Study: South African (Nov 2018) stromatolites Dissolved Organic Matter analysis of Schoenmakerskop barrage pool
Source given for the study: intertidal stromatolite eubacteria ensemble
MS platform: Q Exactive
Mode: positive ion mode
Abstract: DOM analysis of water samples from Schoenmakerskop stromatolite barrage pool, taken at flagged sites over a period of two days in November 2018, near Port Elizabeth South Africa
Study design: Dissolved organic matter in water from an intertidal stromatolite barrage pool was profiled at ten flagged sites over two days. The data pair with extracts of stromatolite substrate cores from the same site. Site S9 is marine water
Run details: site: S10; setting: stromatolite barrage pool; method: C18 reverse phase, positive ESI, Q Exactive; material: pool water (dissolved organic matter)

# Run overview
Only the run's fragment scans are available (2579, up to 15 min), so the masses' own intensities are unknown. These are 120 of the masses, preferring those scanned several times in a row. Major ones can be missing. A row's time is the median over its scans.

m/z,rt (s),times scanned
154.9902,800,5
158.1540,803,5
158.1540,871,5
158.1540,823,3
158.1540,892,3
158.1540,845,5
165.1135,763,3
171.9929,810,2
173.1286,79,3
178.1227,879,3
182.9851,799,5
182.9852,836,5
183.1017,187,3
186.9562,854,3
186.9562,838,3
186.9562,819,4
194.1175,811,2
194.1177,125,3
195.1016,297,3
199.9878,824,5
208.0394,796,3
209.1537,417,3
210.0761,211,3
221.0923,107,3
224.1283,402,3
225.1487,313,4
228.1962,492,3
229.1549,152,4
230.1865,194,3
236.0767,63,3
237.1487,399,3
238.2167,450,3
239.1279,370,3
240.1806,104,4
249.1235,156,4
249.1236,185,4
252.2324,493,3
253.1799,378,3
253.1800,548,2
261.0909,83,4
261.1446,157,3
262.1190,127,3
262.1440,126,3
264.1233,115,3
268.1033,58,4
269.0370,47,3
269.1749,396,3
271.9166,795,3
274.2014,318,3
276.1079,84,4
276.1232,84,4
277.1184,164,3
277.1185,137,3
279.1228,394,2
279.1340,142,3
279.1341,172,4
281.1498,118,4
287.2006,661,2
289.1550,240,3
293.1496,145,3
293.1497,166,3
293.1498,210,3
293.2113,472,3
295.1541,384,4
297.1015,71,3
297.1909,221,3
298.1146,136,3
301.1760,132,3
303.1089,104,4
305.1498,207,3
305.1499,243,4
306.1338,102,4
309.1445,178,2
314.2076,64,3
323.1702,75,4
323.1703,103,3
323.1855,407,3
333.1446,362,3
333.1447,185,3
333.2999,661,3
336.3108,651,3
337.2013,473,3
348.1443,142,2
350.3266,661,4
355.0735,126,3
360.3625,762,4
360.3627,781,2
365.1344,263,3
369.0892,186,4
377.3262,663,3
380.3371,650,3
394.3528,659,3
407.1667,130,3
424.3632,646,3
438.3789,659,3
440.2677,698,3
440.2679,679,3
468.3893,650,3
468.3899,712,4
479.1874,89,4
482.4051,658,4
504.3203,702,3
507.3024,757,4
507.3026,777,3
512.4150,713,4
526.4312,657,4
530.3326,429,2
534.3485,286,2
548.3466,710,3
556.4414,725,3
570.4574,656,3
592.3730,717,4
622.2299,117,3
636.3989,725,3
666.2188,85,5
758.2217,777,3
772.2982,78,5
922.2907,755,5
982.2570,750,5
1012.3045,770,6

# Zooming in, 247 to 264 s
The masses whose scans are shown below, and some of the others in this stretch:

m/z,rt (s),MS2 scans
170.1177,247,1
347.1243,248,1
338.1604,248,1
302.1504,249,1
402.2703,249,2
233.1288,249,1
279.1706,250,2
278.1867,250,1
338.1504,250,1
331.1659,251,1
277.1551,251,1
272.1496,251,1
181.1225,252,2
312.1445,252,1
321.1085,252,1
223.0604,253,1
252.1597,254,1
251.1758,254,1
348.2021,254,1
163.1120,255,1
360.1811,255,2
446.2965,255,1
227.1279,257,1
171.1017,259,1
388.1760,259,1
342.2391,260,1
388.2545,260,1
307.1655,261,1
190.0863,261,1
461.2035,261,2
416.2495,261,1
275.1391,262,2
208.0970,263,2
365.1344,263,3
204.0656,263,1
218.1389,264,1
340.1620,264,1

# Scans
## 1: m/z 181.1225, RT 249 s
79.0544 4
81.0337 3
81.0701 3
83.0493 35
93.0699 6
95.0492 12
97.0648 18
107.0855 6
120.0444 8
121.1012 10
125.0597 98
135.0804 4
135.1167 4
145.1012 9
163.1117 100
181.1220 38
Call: C11H17O2+; most likely C11H16O2 as [M+H]+. No structure assigned.
Candidates for C11H16O2 [M+H]+, with the chance of each:
  3-methyl-1-(7-oxabicyclo[2.2.1]heptan-2-yl)but-2-en-1-one, CC(C)=CC(=O)C1CC2CCC1O2, p=0.10
  2,2-dimethyl-5,6,7,8-tetrahydro-3H-chromen-4-one, CC1(C)CC(=O)C2=C(CCCC2)O1, p=0.06
  CC(C)=CC(=O)CC1CCCC1=O (in silico), p=0.03
  none of these, p=0.81
Peak assignments:
  181.1220 = C11H17O2+ precursor
  163.1117 = C11H15O+
  145.1012 = C11H13+
  135.1167 = C10H15+
  125.0597 = C7H9O2+
  107.0855 = C8H11+
  97.0648 = C6H9O+
  95.0492 = C6H7O+
  93.0699 = C7H9+
  83.0493 = C5H7O+
  79.0544 = C6H7+

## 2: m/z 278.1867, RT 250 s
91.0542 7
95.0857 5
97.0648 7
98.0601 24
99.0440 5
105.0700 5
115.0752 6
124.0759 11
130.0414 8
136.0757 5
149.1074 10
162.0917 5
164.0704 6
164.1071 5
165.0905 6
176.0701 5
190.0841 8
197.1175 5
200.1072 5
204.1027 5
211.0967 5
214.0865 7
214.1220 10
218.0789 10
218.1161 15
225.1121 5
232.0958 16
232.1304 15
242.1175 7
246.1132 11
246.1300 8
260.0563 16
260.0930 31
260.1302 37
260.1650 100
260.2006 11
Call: Small ions: 164.1071 C10H14NO+, 149.1074 C9H13N2+, 136.0757 C8H10NO+, 124.0759 C7H10NO+, 115.0752 C6H11O2+, 99.0440 C5H7O2+, 98.0601 C5H8NO+, 97.0648 C6H9O+, 91.0542 C7H7+.

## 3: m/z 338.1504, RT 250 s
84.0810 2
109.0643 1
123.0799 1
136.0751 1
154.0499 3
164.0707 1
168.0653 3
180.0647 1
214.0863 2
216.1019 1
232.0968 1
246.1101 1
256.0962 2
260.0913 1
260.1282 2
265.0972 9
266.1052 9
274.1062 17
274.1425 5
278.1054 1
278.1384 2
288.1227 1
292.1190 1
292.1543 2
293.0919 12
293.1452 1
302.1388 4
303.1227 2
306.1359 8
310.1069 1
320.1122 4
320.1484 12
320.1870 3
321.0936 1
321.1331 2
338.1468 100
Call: Mass differences fit C2H7N to 293.0919. Small ions: 168.0653 C8H10NO3+, 154.0499 C7H8NO3+, 136.0751 C8H10NO+, 123.0799 C8H11O+, 109.0643 C7H9O+, 84.0810 C5H10N+.

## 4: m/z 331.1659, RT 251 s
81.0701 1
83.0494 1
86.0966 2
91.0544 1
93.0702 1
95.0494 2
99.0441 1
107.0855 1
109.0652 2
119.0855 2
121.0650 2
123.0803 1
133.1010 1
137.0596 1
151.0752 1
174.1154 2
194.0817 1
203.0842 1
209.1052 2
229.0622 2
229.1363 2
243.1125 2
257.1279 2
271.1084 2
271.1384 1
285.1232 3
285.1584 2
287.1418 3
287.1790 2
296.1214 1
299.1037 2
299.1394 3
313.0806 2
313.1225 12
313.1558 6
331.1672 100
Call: Mass differences fit H2O to 313.1558, CH4O to 299.1394, C2H6O to 285.1232. Small ions: 133.1010 C10H13+, 123.0803 C8H11O+, 121.0650 C8H9O+, 119.0855 C9H11+, 109.0652 C7H9O+, 107.0855 C8H11+, 99.0441 C5H7O2+, 95.0494 C6H7O+, 93.0702 C7H9+, 91.0544 C7H7+, 86.0966 C5H12N+, 83.0494 C5H7O+, 81.0701 C6H9+. Commonly read as 86.0966 (leucine or isoleucine immonium), though other structures fit.

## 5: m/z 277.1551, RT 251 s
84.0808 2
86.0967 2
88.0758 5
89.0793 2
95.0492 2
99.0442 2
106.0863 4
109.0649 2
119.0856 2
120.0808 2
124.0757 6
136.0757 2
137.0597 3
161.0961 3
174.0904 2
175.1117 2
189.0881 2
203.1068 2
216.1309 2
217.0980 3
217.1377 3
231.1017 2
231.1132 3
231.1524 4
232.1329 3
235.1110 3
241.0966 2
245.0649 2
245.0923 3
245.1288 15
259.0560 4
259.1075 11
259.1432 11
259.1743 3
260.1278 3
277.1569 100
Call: Mass differences fit H2O to 259.1432, CH4O to 245.1288, CH3NO to 232.1329, C2H6O to 231.1132. Small ions: 137.0597 C8H9O2+, 136.0757 C8H10NO+, 124.0757 C7H10NO+, 120.0808 C8H10N+, 119.0856 C9H11+, 109.0649 C7H9O+, 106.0863 C4H12NO2+, 99.0442 C5H7O2+, 95.0492 C6H7O+, 88.0758 C4H10NO+, 86.0967 C5H12N+, 84.0808 C5H10N+. Commonly read as 120.0808 (phenylalanine immonium), though other structures fit.

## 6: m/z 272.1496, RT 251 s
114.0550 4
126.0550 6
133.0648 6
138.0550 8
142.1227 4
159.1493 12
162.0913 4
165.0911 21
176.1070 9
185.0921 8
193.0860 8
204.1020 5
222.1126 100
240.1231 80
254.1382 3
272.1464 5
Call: C13H22NO5+; most likely C13H21NO5 as [M+H]+. No structure assigned.
Peak assignments:
  272.1464 = C13H22NO5+ precursor
  240.1231 = C12H18NO4+
  222.1126 = C12H16NO3+
  204.1020 = C12H14NO2+
  193.0860 = C11H13O3+
  176.1070 = C11H14NO+
  165.0911 = C10H13O2+
  162.0913 = C10H12NO+
  138.0550 = C7H8NO2+
  133.0648 = C9H9O+
  126.0550 = C6H8NO2+
  114.0550 = C5H8NO2+

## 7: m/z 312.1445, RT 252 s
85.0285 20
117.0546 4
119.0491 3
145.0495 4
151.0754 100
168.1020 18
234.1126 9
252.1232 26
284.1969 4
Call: Composition C15H22NO6+; not identified further. Class: Phenols.
Peak assignments:
  252.1232 = C13H18NO4+
  234.1126 = C13H16NO3+
  168.1020 = C9H14NO2+
  151.0754 = C9H11O2+
  145.0495 = C6H9O4+
  85.0285 = C4H5O2+

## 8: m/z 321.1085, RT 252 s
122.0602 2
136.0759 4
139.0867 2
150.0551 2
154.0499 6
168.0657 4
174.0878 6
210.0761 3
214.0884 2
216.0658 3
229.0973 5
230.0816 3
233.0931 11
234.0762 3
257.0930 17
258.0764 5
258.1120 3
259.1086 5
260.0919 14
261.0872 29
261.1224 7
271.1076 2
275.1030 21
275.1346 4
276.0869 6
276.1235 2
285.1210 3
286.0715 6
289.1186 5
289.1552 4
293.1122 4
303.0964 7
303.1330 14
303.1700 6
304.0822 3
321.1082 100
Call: Composition C15H17N2O6+; not identified further.
Peak assignments:
  321.1082 = C15H17N2O6+ precursor
  304.0822 = C15H14NO6+
  303.0964 = C15H15N2O5+
  293.1122 = C14H17N2O5+
  286.0715 = C15H12NO5+
  276.0869 = C14H14NO5+
  275.1030 = C14H15N2O4+
  261.0872 = C13H13N2O4+
  260.0919 = C14H14NO4+
  259.1086 = C14H15N2O3+
  258.0764 = C14H12NO4+
  234.0762 = C12H12NO4+
  230.0816 = C13H12NO3+
  229.0973 = C13H13N2O2+
  216.0658 = C12H10NO3+
  210.0761 = C10H12NO4+
  168.0657 = C8H10NO3+
  154.0499 = C7H8NO3+
  150.0551 = C8H8NO2+
  139.0867 = C7H11N2O+
  136.0759 = C8H10NO+
  122.0602 = C7H8NO+

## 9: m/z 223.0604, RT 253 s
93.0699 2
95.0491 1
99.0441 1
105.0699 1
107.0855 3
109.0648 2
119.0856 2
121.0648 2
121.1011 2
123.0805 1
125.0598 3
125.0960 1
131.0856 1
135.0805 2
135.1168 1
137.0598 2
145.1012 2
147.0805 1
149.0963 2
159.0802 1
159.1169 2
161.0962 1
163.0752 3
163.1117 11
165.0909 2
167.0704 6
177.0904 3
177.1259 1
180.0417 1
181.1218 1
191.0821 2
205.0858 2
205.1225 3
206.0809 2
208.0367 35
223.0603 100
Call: C11H11O5+; most likely C11H10O5 as [M+H]+. No structure assigned.
Peak assignments:
  223.0603 = C11H11O5+ precursor
  208.0367 = C10H8O5+•
  167.0704 = C9H11O3+
  137.0598 = C8H9O2+
  135.0805 = C9H11O+
  125.0598 = C7H9O2+
  123.0805 = C8H11O+
  121.0648 = C8H9O+
  109.0648 = C7H9O+
  107.0855 = C8H11+
  105.0699 = C8H9+
  93.0699 = C7H9+

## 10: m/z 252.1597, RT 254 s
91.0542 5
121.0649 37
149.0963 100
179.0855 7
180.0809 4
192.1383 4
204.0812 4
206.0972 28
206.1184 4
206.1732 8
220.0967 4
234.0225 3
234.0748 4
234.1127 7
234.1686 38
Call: Composition C14H22NO3+; not identified further.
Peak assignments:
  149.0963 = C10H13O+
  121.0649 = C8H9O+
  91.0542 = C7H7+

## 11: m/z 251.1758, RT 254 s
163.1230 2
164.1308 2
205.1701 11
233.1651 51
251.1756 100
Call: C14H23N2O2+; most likely C14H22N2O2 as [M+H]+. No structure assigned.
Peak assignments:
  251.1756 = C14H23N2O2+ precursor
  233.1651 = C14H21N2O+
  205.1701 = C13H21N2+

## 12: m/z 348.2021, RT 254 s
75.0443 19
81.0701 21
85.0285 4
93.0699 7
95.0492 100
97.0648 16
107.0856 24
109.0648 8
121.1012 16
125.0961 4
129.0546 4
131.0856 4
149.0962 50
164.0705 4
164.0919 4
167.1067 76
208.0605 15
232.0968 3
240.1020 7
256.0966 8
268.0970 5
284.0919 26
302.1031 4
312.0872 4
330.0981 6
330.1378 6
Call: C16H30NO7+; most likely C16H26O7 as [M+NH4]+. No structure assigned.
Peak assignments:
  167.1067 = C10H15O2+
  164.0919 = C6H14NO4+
  164.0705 = C9H10NO2+
  149.0962 = C10H13O+
  131.0856 = C10H11+
  109.0648 = C7H9O+
  107.0856 = C8H11+
  97.0648 = C6H9O+
  95.0492 = C6H7O+
  93.0699 = C7H9+
  81.0701 = C6H9+
  75.0443 = C3H7O2+

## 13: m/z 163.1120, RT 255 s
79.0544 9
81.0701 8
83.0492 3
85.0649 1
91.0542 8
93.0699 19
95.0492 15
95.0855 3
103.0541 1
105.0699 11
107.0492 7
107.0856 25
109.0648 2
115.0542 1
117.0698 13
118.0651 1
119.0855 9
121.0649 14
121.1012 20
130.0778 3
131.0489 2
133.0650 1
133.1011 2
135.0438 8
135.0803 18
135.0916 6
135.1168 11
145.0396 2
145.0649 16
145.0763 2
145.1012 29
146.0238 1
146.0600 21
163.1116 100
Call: Composition C11H15O+; not identified further.
Peak assignments:
  163.1116 = C11H15O+ precursor
  145.1012 = C11H13+
  135.1168 = C10H15+
  135.0803 = C9H11O+
  133.1011 = C10H13+
  121.0649 = C8H9O+
  119.0855 = C9H11+
  117.0698 = C9H9+
  115.0542 = C9H7+
  109.0648 = C7H9O+
  107.0856 = C8H11+
  107.0492 = C7H7O+
  105.0699 = C8H9+
  103.0541 = C8H7+
  95.0855 = C7H11+
  95.0492 = C6H7O+
  93.0699 = C7H9+
  91.0542 = C7H7+
  83.0492 = C5H7O+
  81.0701 = C6H9+
  79.0544 = C6H7+

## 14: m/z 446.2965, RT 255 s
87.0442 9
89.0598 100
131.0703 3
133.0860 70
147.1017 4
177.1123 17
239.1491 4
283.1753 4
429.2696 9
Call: C19H44NO10+; most likely C19H40O10 as [M+NH4]+. No structure assigned. Class: Organooxygen compounds.
Candidates for C19H40O10 [M+NH4]+, with the chance of each:
  CC(O)COCCOCCOCCOCCOCCOCCOCCOCCO, p=0.27
  CC(CO)OCCOCCOCCOCCOCCOCCOCCOCCO (in silico), p=0.09
  nonaethylene glycol monomethyl ether, COCCOCCOCCOCCOCCOCCOCCOCCOCCO, p=0.07
  OCCCOCCOCCOCCOCCOCCOCCOCCOCCO (in silico), p=0.04
  none of these, p=0.53
Peak assignments:
  429.2696 = C19H41O10+
  283.1753 = C12H27O7+
  177.1123 = C8H17O4+
  133.0860 = C6H13O3+
  89.0598 = C4H9O2+
  87.0442 = C4H7O2+

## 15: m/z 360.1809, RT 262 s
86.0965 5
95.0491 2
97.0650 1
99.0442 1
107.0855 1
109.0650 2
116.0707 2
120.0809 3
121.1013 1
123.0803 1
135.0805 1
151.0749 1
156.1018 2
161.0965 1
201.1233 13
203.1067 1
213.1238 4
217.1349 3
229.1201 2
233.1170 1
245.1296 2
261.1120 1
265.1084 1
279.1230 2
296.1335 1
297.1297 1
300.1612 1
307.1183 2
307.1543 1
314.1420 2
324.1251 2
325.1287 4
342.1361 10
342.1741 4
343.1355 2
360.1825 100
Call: Small ions: 156.1018 C8H14NO2+, 135.0805 C9H11O+, 123.0803 C8H11O+, 120.0809 C8H10N+, 116.0707 C5H10NO2+, 109.0650 C7H9O+, 107.0855 C8H11+, 99.0442 C5H7O2+, 97.0650 C6H9O+, 95.0491 C6H7O+, 86.0965 C5H12N+. Commonly read as 120.0809 (phenylalanine immonium), 86.0965 (leucine or isoleucine immonium), though other structures fit.

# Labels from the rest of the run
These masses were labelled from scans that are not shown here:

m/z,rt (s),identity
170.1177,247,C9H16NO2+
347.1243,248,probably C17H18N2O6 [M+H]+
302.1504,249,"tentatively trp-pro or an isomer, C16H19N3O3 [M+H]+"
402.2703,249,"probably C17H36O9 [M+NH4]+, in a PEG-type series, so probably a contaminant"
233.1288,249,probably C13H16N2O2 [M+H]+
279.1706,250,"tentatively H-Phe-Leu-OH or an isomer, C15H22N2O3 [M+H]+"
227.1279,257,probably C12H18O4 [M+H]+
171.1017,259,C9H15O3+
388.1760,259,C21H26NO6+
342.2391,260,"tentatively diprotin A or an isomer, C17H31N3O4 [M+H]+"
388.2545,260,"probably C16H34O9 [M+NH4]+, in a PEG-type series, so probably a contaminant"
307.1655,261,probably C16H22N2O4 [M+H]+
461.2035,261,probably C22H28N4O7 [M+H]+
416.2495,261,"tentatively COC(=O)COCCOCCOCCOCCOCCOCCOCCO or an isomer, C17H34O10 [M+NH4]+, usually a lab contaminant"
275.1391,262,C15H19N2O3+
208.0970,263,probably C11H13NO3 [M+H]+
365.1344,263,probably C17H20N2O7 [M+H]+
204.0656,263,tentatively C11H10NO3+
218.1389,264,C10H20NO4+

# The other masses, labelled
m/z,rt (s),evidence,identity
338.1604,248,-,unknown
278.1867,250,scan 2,unknown
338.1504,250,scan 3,unknown
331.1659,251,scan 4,unknown
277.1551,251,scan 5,unknown
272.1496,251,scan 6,probably C13H21NO5 [M+H]+
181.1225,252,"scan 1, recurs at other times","probably C11H16O2 [M+H]+ (perhaps background, or a peak's tail)"
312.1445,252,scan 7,C15H22NO6+
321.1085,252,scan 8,C15H17N2O6+
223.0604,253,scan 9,probably C11H10O5 [M+H]+
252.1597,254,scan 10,C14H22NO3+
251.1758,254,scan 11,probably C14H22N2O2 [M+H]+
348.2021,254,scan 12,probably C16H26O7 [M+NH4]+
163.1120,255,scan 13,C11H15O+
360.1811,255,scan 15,unknown
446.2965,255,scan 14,"probably C19H40O10 [M+NH4]+, in a PEG-type series, so probably a contaminant"
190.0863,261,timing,probably [M+H-H2O]+ of the molecule that gives 208.0970 (C11H13NO3)
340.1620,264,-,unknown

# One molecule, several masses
- At 263 s, 2 masses probably come from one molecule, C11H13NO3: 208.0970 [M+H]+ and 190.0863 [M+H-H2O]+.